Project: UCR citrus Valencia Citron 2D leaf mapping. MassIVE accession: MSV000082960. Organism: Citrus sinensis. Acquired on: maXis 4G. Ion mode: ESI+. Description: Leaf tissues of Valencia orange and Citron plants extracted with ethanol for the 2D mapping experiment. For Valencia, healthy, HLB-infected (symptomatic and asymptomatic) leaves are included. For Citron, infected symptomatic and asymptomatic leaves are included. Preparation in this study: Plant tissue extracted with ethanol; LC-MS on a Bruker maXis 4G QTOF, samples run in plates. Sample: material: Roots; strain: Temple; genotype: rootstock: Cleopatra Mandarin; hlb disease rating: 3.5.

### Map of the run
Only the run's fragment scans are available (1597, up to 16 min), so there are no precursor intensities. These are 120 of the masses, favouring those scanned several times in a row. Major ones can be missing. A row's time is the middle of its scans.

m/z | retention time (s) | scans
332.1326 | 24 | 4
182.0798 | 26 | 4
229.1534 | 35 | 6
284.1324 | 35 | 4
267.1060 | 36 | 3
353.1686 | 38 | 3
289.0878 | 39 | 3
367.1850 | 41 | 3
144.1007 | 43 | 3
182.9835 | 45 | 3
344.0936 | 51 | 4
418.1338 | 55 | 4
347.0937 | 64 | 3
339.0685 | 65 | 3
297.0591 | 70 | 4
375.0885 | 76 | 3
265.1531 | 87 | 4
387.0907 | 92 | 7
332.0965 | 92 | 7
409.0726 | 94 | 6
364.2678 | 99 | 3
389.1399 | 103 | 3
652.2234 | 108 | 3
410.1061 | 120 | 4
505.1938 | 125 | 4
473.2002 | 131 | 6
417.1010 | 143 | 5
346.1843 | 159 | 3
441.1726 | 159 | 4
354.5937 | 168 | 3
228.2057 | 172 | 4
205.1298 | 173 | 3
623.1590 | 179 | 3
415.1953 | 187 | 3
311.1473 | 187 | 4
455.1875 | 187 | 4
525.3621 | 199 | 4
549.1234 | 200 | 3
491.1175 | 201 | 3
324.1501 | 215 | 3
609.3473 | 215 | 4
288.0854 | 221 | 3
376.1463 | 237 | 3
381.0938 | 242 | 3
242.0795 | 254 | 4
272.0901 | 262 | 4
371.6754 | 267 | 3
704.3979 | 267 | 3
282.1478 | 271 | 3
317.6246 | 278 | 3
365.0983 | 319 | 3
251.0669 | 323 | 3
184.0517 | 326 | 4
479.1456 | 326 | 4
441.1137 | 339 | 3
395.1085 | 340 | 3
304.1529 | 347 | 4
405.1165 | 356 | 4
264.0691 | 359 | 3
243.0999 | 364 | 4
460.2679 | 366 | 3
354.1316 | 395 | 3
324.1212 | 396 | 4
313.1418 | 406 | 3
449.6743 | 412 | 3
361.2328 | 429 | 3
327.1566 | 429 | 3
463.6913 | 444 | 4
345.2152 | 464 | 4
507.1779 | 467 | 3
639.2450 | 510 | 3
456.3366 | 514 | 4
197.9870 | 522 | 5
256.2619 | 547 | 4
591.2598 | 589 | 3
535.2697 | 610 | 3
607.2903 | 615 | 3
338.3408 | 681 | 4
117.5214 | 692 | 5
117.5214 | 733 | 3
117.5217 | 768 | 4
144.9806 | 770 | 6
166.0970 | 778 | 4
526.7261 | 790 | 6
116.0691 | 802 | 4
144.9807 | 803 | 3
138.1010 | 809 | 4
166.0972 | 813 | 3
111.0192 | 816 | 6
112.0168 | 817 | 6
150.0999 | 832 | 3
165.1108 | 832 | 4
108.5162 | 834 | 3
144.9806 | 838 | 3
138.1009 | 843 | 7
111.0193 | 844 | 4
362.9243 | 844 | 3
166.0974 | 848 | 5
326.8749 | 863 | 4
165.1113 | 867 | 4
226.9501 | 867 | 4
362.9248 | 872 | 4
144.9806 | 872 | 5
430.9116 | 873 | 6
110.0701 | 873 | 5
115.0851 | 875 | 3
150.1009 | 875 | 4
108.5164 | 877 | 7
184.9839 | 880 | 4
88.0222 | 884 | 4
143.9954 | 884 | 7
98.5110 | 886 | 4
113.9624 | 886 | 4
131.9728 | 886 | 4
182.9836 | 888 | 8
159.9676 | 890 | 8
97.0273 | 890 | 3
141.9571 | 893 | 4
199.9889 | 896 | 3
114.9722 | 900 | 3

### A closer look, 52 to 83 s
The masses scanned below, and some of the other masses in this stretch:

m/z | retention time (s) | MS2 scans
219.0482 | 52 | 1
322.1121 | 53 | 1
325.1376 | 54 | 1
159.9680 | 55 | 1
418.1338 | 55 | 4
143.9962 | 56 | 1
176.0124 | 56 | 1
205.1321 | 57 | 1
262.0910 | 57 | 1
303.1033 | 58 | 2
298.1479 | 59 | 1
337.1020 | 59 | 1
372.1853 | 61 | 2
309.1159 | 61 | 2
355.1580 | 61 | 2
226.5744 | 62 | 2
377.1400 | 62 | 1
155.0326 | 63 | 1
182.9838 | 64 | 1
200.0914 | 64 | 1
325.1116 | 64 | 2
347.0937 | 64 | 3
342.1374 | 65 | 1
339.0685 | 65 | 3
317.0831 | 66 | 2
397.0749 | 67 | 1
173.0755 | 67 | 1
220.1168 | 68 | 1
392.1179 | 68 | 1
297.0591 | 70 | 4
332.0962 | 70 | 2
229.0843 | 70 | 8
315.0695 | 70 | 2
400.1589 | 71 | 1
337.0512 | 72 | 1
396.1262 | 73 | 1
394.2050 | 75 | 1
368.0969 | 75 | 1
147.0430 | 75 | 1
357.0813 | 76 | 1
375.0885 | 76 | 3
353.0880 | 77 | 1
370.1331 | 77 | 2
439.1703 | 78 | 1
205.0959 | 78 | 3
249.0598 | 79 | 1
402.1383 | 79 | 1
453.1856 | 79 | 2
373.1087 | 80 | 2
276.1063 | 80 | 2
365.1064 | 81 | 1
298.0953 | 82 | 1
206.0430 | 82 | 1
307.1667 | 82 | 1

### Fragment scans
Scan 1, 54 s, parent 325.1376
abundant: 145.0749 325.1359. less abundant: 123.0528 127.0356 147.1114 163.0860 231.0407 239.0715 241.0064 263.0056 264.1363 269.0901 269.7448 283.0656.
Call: The ion is C15H21N2O6+. A better scan would help confirm this.

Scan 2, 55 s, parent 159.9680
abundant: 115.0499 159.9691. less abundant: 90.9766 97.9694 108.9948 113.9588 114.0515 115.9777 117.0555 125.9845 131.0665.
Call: Reads as inorganic or metal-containing ion. A better scan would help confirm this. (p = 0.68)

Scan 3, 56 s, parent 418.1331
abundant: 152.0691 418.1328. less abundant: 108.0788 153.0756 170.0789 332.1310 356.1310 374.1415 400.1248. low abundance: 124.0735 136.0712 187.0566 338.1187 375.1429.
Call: C17H24NO11+; most likely C17H23NO11 as [M+H]+. No structure assigned. (p = 0.70).
Peaks: 418.1328 C17H24NO11+ precursor; 374.1415 C16H24NO9+ (loss of CO2); 356.1310 C16H22NO8+ (loss of CH2O3); 332.1310 C14H22NO8+ (loss of C3H2O3); 170.0789 C8H12NO3+; 153.0756 C5H13O5+; 152.0691 C8H10NO2+; 124.0735 C7H10NO+; 108.0788 C7H10N+
Chance of each structure for C17H23NO11 [M+H]+: 0.38 Cc1ncc(COC2OC(COC(=O)CC(=O)O)C(O)C(O)C2O)c(CO)c1O; 0.62 none of these

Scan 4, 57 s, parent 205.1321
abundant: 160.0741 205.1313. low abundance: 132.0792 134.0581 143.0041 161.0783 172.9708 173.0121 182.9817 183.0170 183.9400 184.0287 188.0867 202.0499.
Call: The ion is C12H17N2O+. A better scan would help confirm this. (p = 0.98).
Peaks: 205.1313 C12H17N2O+ precursor; 160.0741 C10H10NO+ (loss of C2H7N)
Chance of each structure for C12H16N2O [M+H]+: 0.05 Psilocin, CN(C)CCc1c[nH]c2cccc(O)c12; 0.03 5-Methoxygramine, COc1ccc2[nH]cc(CN(C)C)c2c1; 0.03 Bufotenine, CN(C)CCc1c[nH]c2ccc(O)cc12; 0.89 none of these

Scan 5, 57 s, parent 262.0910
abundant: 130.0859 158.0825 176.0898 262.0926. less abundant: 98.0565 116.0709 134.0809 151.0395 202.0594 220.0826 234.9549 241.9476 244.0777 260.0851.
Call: Losses from the precursor: C3H2O3 to 176.0898. Low-mass fragments fit 134.0809 C5H12NO3+, 130.0859 C6H12NO2+, 116.0709 C5H10NO2+.

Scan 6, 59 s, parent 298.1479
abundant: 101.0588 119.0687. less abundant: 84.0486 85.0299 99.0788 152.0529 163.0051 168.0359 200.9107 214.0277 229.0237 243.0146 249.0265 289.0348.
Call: Tentative composition C11H24NO8+. (p = 0.58).
Peaks: 119.0687 C5H11O3+; 101.0588 C5H9O2+; 99.0788 C6H11O+
Chance of each structure for C11H20O8 [M+NH4]+: 0.09 COC(=O)CCCOC1OC(CO)C(O)C(O)C1O; 0.07 COC(=O)CC(C)OC1OC(CO)C(O)C(O)C1O; 0.04 CCCCOC(=O)OC1OC(CO)C(O)C(O)C1O; 0.80 none of these

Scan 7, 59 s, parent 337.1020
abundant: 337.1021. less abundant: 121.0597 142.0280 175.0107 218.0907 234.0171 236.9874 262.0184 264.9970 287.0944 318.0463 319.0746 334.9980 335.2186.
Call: Tentative composition C18H18NaO5+. Another ion of the same compound would help confirm this.

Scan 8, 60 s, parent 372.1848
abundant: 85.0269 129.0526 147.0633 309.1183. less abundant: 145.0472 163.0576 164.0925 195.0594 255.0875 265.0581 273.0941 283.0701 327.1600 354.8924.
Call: C14H30NO10+; most likely C14H26O10 as [M+NH4]+. No structure assigned. (p = 0.94). Likely class: Organooxygen compounds.
Peaks: 327.1600 C13H27O9+ (loss of CH3NO); 273.0941 C12H17O7+; 163.0576 C6H11O5+; 147.0633 C6H11O4+; 145.0472 C6H9O4+; 129.0526 C6H9O3+; 85.0269 C4H5O2+
Chance of each structure for C14H26O10 [M+NH4]+: 0.13 Ethyl rutinoside, CCOC1OC(COC2OC(C)C(O)C(O)C2O)C(O)C(O)C1O; 0.06 CCOC1OC(CO)C(O)C(O)C1OC1OC(C)C(O)C(O)C1O (in silico); 0.81 none of these

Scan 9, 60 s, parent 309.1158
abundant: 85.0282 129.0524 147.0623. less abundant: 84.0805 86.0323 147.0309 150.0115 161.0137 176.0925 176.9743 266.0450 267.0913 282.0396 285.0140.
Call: Losses from the precursor: C6H10O5 to 147.0623, C6H12O6 to 129.0524. Low-mass fragments fit 85.0282 C4H5O2+, 84.0805 C5H10N+.

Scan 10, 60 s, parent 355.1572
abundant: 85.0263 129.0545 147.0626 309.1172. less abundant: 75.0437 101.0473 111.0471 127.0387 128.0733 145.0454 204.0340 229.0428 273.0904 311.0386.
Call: Elutes with scan 8, and together they fit one molecule, C14H26O10, as [M+NH4]+ there and [M+H]+ here. That would make the ion C14H27O10+.

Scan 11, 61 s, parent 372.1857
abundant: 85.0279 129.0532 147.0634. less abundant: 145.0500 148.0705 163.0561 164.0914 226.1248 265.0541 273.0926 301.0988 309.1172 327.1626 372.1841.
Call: C14H30NO10+; most likely C14H26O10 as [M+NH4]+. No structure assigned. (p = 0.95). Likely class: Organooxygen compounds.
Peaks: 372.1841 C14H30NO10+ precursor; 327.1626 C13H27O9+ (loss of CH3NO); 309.1172 C12H21O9+; 164.0914 C6H14NO4+; 147.0634 C6H11O4+; 129.0532 C6H9O3+; 85.0279 C4H5O2+
Chance of each structure for C14H26O10 [M+NH4]+: 0.13 Ethyl rutinoside, CCOC1OC(COC2OC(C)C(O)C(O)C2O)C(O)C(O)C1O; 0.06 CCOC1OC(CO)C(O)C(O)C1OC1OC(C)C(O)C(O)C1O (in silico); 0.81 none of these

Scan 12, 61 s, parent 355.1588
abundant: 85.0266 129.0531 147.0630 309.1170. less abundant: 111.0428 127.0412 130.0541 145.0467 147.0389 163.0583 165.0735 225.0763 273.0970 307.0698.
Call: Comes out with scan 8, and together they fit one molecule, C14H26O10, as [M+NH4]+ there and [M+H]+ here. So this ion is probably C14H27O10+.
Peaks: 309.1170 C12H21O9+ (loss of C2H6O); 165.0735 C6H13O5+; 163.0583 C6H11O5+; 147.0630 C6H11O4+; 129.0531 C6H9O3+; 111.0428 C6H7O2+; 85.0266 C4H5O2+
Chance of each structure for C14H26O10 [M+H]+: 0.15 Ethyl rutinoside, CCOC1OC(COC2OC(C)C(O)C(O)C2O)C(O)C(O)C1O; 0.07 CCOC1OC(CO)C(OC2OC(C)C(O)C(O)C2O)C(O)C1O (in silico); 0.78 none of these

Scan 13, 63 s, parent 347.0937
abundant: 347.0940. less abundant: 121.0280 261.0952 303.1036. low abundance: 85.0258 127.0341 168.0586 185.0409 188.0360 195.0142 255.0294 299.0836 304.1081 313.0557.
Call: C12H20NaO10+; most likely C12H20O10 as [M+Na]+. No structure assigned. Another ion of the same compound would help confirm this. (p = 0.92).
Peaks: 347.0940 C12H20NaO10+ precursor; 303.1036 C11H20NaO8+ (loss of CO2); 261.0952 C11H17O7+ (loss of CH3NaO3); 185.0409 C6H10NaO5+; 121.0280 C7H5O2+; 85.0258 C2H6NaO2+

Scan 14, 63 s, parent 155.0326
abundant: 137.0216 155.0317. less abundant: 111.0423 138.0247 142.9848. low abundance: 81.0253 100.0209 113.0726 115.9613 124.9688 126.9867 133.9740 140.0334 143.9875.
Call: C7H7O4+; most likely C7H6O4 as [M+H]+. No structure assigned. (p = 0.95). Likely class: Benzene and substituted derivatives.
Peaks: 155.0317 C7H7O4+ precursor; 137.0216 C7H5O3+ (loss of H2O); 111.0423 C6H7O2+ (loss of CO2)
Chance of each structure for C7H6O4 [M+H]+: 0.22 2,6-Dihydroxybenzoic acid, O=C(O)c1c(O)cccc1O; 0.08 2,5-dihydroxybenzoic acid, O=C(O)c1cc(O)ccc1O; 0.07 2,3-Dihydroxybenzoic acid, O=C(O)c1cccc(O)c1O; 0.06 2,4-Dihydroxybenzoic acid, O=C(O)c1ccc(O)cc1O; 0.57 none of these

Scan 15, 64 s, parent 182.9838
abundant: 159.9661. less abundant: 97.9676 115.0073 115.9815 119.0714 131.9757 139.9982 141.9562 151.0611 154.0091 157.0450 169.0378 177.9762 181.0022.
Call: Reads as inorganic or metal-containing ion. A better scan would help confirm this. (p = 0.78)

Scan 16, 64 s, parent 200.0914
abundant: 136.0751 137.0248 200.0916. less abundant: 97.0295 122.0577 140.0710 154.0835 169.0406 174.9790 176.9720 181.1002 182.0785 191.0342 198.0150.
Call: Tentative composition C9H14NO4+. A better scan would help confirm this.

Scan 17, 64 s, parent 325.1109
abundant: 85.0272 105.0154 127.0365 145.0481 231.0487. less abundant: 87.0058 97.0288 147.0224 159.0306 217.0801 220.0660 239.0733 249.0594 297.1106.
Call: Comes out with scan 13, and the two masses fit one molecule, C12H20O10, as [M+Na]+ there and [M+H]+ here. That would make the ion C12H21O10+.
Peaks: 249.0594 C9H13O8+ (loss of C3H8O2); 239.0733 C8H15O8+ (loss of C4H6O2); 231.0487 C9H11O7+; 145.0481 C6H9O4+; 97.0288 C5H5O2+; 87.0058 C3H3O3+; 85.0272 C4H5O2+

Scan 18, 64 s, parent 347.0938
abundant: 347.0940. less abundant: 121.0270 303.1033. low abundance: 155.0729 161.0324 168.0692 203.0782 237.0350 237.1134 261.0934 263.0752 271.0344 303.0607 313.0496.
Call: C12H20NaO10+; most likely C12H20O10 as [M+Na]+. No structure assigned. Another ion of the same compound would help confirm this. (p = 0.92).
Peaks: 347.0940 C12H20NaO10+ precursor; 303.1033 C11H20NaO8+ (loss of CO2); 263.0752 C10H15O8+ (loss of C2H5NaO2); 261.0934 C9H18NaO7+ (loss of C3H2O3); 121.0270 C7H5O2+

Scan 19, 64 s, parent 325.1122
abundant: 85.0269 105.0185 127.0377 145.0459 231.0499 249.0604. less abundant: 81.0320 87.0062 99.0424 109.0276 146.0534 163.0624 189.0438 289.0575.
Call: Elutes with scan 13, and together they fit one molecule, C12H20O10, as [M+Na]+ there and [M+H]+ here. The ion is then C12H21O10+.
Peaks: 249.0604 C9H13O8+ (loss of C3H8O2); 231.0499 C9H11O7+; 127.0377 C6H7O3+; 109.0276 C6H5O2+; 105.0185 C3H5O4+; 99.0424 C5H7O2+; 87.0062 C3H3O3+; 85.0269 C4H5O2+; 81.0320 C5H5O+

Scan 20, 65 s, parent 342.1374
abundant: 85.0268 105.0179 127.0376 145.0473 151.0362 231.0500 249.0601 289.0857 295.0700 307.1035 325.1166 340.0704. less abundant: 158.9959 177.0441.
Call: Comes out with scan 13, and together they fit one molecule, C12H20O10, as [M+Na]+ there and [M+NH4]+ here. So this ion is probably C12H24NO10+.

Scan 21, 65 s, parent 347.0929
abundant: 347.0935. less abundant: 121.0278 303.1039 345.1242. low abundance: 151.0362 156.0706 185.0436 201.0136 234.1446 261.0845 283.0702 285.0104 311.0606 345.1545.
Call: C12H20NaO10+; most likely C12H20O10 as [M+Na]+. No structure assigned. Another ion of the same compound would help confirm this. (p = 0.92).
Peaks: 347.0935 C12H20NaO10+ precursor; 303.1039 C11H20NaO8+ (loss of CO2); 185.0436 C8H9O5+; 151.0362 C6H8NaO3+; 121.0278 C7H5O2+

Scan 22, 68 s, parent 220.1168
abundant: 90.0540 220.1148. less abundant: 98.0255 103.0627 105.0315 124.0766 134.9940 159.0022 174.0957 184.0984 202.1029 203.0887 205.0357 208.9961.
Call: [M+H]+ of C9H17NO5; best candidate, uncertain: pantothenic acid, CC(C)(CO)C(O)C(=O)NCCC(=O)O.

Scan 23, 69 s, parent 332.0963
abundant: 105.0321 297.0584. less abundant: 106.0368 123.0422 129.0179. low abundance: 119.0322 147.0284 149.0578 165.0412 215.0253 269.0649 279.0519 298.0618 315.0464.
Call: C13H18NO9+; most likely C13H14O9 as [M+NH4]+. No structure assigned. (p = 0.99).
Peaks: 297.0584 C13H13O8+ (loss of H2O + NH3); 269.0649 C12H13O7+ (loss of CH5NO2); 129.0179 C5H5O4+; 123.0422 C7H7O2+; 105.0321 C7H5O+
Chance of each structure for C13H14O9 [M+NH4]+: 0.50 2-benzoyloxy-3,4,5-trihydroxyhexanedioic acid, O=C(OC(C(=O)O)C(O)C(O)C(O)C(=O)O)c1ccccc1; 0.04 O=C(OC(C(O)C(=O)O)C(O)C(O)C(=O)O)c1ccccc1 (in silico); 0.46 none of these

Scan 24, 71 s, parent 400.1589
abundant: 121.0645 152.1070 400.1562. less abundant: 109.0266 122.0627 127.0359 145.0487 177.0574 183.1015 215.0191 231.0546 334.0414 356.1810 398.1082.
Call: C18H26NO9+; most likely C18H25NO9 as [M+H]+. No structure assigned. (p = 0.90). Likely class: Organooxygen compounds. A better scan would help confirm this.
Peaks: 400.1562 C18H26NO9+ precursor; 183.1015 C10H15O3+; 152.1070 C9H14NO+; 145.0487 C6H9O4+; 121.0645 C8H9O+; 109.0266 C6H5O2+
Chance of each structure for C18H25NO9 [M+H]+: 0.18 CNCCc1ccc(OC2OC(COC(=O)CC(=O)O)C(O)C(O)C2O)cc1 (in silico); 0.82 none of these

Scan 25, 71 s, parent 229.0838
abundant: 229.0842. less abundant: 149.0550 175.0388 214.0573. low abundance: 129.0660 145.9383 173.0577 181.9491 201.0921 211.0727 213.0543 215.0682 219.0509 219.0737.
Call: The ion is C14H13O3+.

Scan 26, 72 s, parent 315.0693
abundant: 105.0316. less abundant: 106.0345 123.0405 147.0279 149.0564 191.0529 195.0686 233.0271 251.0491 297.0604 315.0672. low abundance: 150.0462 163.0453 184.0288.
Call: Elutes with scan 23, and the two masses fit one molecule, C13H14O9, as [M+NH4]+ there and [M+H]+ here. [M+H]+ of C13H14O9; best candidate, uncertain: 2-benzoyloxy-3,4,5-trihydroxyhexanedioic acid, O=C(OC(C(=O)O)C(O)C(O)C(O)C(=O)O)c1ccccc1. (p = 0.61).
Peaks: 315.0672 C13H15O9+ precursor; 297.0604 C13H13O8+ (loss of H2O); 233.0271 C8H9O8+ (loss of C5H6O); 191.0529 C7H11O6+; 147.0279 C5H7O5+; 105.0316 C7H5O+
Chance of each structure for C13H14O9 [M+H]+: 0.61 2-benzoyloxy-3,4,5-trihydroxyhexanedioic acid, O=C(OC(C(=O)O)C(O)C(O)C(O)C(=O)O)c1ccccc1; 0.39 none of these

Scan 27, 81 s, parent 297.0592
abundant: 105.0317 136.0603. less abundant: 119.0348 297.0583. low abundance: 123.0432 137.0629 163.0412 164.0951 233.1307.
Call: Comes out with scan 26, and the two masses fit one molecule, C13H14O9, as [M+H]+ there and [M+H-H2O]+ here. The ion is then C13H13O8+.

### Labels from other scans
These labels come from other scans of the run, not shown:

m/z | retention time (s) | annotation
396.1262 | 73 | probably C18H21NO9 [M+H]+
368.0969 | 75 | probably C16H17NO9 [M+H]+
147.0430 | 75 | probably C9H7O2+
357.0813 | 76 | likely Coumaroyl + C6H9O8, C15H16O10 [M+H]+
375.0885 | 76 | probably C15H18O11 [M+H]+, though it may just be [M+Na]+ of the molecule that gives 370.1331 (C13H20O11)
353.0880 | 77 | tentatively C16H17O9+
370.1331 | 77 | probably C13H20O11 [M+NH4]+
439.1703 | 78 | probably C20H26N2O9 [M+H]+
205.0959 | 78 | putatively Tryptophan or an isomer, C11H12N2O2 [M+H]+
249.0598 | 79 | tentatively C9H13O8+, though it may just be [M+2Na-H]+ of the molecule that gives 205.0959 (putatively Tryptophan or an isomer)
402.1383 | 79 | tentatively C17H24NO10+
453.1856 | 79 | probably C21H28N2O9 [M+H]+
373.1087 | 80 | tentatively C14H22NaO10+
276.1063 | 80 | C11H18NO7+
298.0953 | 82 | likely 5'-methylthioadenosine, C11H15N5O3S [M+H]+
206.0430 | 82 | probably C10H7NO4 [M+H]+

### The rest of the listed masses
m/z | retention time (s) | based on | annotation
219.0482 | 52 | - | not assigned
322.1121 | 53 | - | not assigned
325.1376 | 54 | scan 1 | probably C15H21N2O6+
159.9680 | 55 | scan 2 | probably an inorganic or metal-containing ion
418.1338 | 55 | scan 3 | probably C17H23NO11 [M+H]+
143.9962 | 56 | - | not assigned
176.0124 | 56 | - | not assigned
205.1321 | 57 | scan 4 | probably C12H17N2O+
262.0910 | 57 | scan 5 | not assigned
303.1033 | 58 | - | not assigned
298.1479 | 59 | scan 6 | tentatively C11H24NO8+
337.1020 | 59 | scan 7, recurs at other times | tentatively C18H18NaO5+ (perhaps background, or a peak's tail)
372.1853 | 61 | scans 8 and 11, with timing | probably [M+NH4]+ of the molecule that gives 355.1580 (C14H26O10)
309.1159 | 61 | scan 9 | not assigned
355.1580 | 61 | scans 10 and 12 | probably C14H26O10 [M+H]+
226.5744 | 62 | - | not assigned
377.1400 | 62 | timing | probably [M+Na]+ of the molecule that gives 355.1580 (C14H26O10)
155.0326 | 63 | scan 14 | probably C7H6O4 [M+H]+
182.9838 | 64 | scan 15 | probably an inorganic or metal-containing ion
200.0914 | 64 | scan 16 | tentatively C9H14NO4+
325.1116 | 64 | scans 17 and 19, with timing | probably [M+H]+ of the molecule that gives 347.0937 (C12H20O10)
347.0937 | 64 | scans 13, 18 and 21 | probably C12H20O10 [M+Na]+
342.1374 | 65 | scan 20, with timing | probably [M+NH4]+ of the molecule that gives 347.0937 (C12H20O10)
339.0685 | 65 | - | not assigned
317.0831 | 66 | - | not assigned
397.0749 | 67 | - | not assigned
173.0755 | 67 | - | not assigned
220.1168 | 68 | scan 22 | tentatively pantothenic acid, C9H17NO5 [M+H]+
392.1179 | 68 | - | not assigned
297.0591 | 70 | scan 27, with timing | probably [M+H-H2O]+ of the molecule that gives 315.0695 (C13H14O9)
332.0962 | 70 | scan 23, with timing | probably [M+NH4]+ of the molecule that gives 315.0695 (C13H14O9)
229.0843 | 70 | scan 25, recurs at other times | probably C14H13O3+ (perhaps background, or a peak's tail)
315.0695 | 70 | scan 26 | tentatively 2-benzoyloxy-3,4,5-trihydroxyhexanedioic acid, C13H14O9 [M+H]+
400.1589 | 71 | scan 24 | probably C18H25NO9 [M+H]+
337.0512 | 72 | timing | probably [M+Na]+ of the molecule that gives 315.0695 (C13H14O9)
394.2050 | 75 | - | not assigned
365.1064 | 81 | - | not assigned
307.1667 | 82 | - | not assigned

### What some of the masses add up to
- At 61 s, 3 masses probably come from one molecule, C14H26O10: 355.1580 [M+H]+, 377.1400 [M+Na]+ and 372.1853 [M+NH4]+.
- At 64 s, 3 masses probably come from one molecule, C12H20O10: 347.0937 [M+Na]+, 325.1116 [M+H]+ and 342.1374 [M+NH4]+.
- At 70 s, 4 masses probably come from one molecule, tentatively 2-benzoyloxy-3,4,5-trihydroxyhexanedioic acid (C13H14O9): 315.0695 [M+H]+, 337.0512 [M+Na]+, 332.0962 [M+NH4]+ and 297.0591 [M+H-H2O]+.